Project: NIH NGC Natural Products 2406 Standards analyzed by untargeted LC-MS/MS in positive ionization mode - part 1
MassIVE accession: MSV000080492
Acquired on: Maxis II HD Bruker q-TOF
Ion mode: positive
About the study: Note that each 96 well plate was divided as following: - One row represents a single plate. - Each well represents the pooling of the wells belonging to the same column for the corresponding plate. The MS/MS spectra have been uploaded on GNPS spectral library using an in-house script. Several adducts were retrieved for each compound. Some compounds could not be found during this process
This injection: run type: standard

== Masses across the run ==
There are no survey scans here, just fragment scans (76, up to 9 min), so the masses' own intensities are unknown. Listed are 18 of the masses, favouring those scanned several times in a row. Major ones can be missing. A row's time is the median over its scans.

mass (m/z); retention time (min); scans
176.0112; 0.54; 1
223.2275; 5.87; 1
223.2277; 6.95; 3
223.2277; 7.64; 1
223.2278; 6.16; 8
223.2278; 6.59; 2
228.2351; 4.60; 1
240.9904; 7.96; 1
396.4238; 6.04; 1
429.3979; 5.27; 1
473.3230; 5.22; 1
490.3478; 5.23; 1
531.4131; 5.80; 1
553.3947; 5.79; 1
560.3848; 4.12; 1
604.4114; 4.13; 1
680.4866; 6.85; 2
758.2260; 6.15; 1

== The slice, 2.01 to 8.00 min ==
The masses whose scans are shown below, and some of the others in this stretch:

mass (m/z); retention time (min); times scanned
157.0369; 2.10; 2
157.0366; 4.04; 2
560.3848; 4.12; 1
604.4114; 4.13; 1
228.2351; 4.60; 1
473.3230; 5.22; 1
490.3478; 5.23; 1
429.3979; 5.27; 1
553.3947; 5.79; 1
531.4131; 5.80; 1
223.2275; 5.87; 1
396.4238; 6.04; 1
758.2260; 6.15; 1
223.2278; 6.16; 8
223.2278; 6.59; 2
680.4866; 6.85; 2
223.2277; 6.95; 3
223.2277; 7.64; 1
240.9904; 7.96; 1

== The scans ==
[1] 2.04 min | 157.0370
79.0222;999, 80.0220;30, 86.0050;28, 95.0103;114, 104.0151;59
Tentative composition C4H13O2S2+. A better scan would help confirm this. Estimated probability 0.64.
Peaks: m/z 79.0222 C2H7OS+

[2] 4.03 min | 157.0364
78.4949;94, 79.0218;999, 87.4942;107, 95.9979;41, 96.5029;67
Tentative composition C4H13O2S2+. A better scan would help confirm this. Estimated probability 0.87.
Peaks: m/z 79.0218 C2H7OS+

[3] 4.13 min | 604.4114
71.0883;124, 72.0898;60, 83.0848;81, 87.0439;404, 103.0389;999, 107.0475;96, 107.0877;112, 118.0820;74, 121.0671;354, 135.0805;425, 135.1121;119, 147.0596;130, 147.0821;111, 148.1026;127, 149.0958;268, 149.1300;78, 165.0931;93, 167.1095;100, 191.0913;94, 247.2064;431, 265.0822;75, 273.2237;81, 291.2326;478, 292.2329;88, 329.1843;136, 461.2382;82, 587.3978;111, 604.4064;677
Tentative composition C31H58NO10+. A better scan would help confirm this. Estimated probability 0.77.
Peaks: m/z 604.4064 C31H58NO10+ (precursor); m/z 461.2382 C22H37O10+; m/z 291.2326 C19H31O2+; m/z 273.2237 C19H29O+; m/z 247.2064 C17H27O+; m/z 191.0913 C8H15O5+; m/z 149.0958 C10H13O+; m/z 147.0821 C10H11O+; m/z 135.0805 C9H11O+; m/z 107.0475 C7H7O+; m/z 103.0389 C4H7O3+; m/z 87.0439 C4H7O2+; m/z 83.0848 C6H11+
Chance of each structure for C31H54O10 [M+NH4]+: CCCCCCCCCc1ccc(OCCOCCOCCOCCOCCOCCOCCOCC(=O)O)cc1 (10%); not listed (90%)

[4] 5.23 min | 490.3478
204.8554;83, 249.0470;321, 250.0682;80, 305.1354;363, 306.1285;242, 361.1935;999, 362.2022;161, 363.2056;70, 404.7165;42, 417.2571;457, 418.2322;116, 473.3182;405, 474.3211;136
Tentative composition C29H49NO3P+. A better scan would help confirm this. Estimated probability 0.73.
Peaks: m/z 473.3182 C29H46O3P+; m/z 417.2571 C25H38O3P+; m/z 361.1935 C21H30O3P+; m/z 306.1285 C16H21NO3P+

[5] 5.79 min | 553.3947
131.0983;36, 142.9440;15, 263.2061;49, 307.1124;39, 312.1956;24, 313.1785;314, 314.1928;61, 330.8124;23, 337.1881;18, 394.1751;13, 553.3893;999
Tentative composition C30H58NaO5S+. Estimated probability 0.67.
Peaks: m/z 553.3893 C30H58NaO5S+ (precursor); m/z 313.1785 C15H30NaO3S+; m/z 263.2061 C14H31O2S+
Chance of each structure for C30H58O5S [M+Na]+: Didodecyl 3,3'-sulphinylbispropionate, CCCCCCCCCCCCOC(=O)CC[S+]([O-])CCC(=O)OCCCCCCCCCCCC (35%); not listed (65%)

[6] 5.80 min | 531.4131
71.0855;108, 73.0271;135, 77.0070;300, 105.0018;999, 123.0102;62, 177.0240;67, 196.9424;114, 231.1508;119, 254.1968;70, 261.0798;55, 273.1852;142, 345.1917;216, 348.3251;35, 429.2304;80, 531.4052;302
Tentative composition C30H59O5S+. Estimated probability 0.51.
Peaks: m/z 531.4052 C30H59O5S+ (precursor); m/z 123.0102 C3H7O3S+; m/z 105.0018 C3H5O2S+; m/z 77.0070 C2H5OS+; m/z 73.0271 C3H5O2+; m/z 71.0855 C5H11+

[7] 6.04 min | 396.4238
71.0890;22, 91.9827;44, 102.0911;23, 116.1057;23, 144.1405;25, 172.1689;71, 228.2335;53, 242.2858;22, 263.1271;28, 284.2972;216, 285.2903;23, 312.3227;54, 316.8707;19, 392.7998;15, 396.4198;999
[M+H]+ of C26H53NO; a weak lead is N-octyloctadecanamide, CCCCCCCCCCCCCCCCCC(=O)NCCCCCCCC or something close to it. Estimated probability 0.50.
Peaks: m/z 396.4198 C26H54NO+ (precursor); m/z 312.3227 C20H42NO+; m/z 284.2972 C18H38NO+; m/z 242.2858 C16H36N+; m/z 228.2335 C14H30NO+; m/z 172.1689 C10H22NO+; m/z 116.1057 C6H14NO+; m/z 102.0911 C5H12NO+
Chance of each structure for C26H53NO [M+H]+: N-octyloctadecanamide, CCCCCCCCCCCCCCCCCC(=O)NCCCCCCCC (35%); 16-methyl-N-octylheptadecanamide, CCCCCCCCNC(=O)CCCCCCCCCCCCCCC(C)C (4%); not listed (61%)

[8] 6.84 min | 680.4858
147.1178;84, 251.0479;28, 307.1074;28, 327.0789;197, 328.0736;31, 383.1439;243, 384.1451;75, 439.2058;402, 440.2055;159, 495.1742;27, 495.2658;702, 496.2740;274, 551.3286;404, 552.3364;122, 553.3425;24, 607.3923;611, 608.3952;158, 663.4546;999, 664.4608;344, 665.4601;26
Likely Tris(2,4-di-tert-butylphenyl)phosphate, CC(C)(C)c1ccc(OP(=O)(Oc2ccc(C(C)(C)C)cc2C(C)(C)C)Oc2ccc(C(C)(C)C)cc2C(C)(C)C)c(C(C)(C)C)c1 (C42H63O4P, [M+NH4]+). Estimated probability 0.84.
Peaks: m/z 663.4546 C42H64O4P+; m/z 607.3923 C38H56O4P+; m/z 551.3286 C34H48O4P+; m/z 495.2658 C30H40O4P+; m/z 439.2058 C26H32O4P+; m/z 383.1439 C22H24O4P+; m/z 147.1178 C11H15+
Chance of each structure for C42H63O4P [M+NH4]+: Tris(2,4-di-tert-butylphenyl)phosphate, CC(C)(C)c1ccc(OP(=O)(Oc2ccc(C(C)(C)C)cc2C(C)(C)C)Oc2ccc(C(C)(C)C)cc2C(C)(C)C)c(C(C)(C)C)c1 (84%); not listed (16%)

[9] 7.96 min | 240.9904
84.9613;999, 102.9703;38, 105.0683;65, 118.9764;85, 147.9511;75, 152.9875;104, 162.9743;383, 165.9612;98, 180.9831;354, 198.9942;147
Likely inorganic or metal-containing ion. Estimated probability 0.80.

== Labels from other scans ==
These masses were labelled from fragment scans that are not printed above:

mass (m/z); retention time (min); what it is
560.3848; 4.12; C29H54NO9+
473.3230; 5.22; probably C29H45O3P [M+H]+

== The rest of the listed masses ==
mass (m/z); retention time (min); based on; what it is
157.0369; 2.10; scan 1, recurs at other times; tentatively C4H13O2S2+ (perhaps background, or a peak's tail)
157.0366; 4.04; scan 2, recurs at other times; tentatively C4H13O2S2+ (perhaps background, or a peak's tail)
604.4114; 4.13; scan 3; tentatively C31H58NO10+
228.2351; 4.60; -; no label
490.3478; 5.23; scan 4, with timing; probably [M+NH4]+ of the molecule that gives 473.3230 (C29H45O3P)
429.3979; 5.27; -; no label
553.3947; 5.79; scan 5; tentatively C30H58NaO5S+
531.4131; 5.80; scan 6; tentatively C30H59O5S+
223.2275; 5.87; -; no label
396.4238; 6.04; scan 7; tentatively N-octyloctadecanamide or an isomer, C26H53NO [M+H]+, usually a lab contaminant
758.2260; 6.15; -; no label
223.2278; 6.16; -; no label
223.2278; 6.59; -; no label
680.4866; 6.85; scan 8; likely Tris(2,4-di-tert-butylphenyl)phosphate, C42H63O4P [M+NH4]+, usually a lab contaminant
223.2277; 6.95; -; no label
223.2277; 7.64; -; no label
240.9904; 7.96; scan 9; probably an inorganic or metal-containing ion

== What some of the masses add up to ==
- At 5.22 min, 2 masses probably come from one molecule, C29H45O3P: 473.3230 [M+H]+ and 490.3478 [M+NH4]+.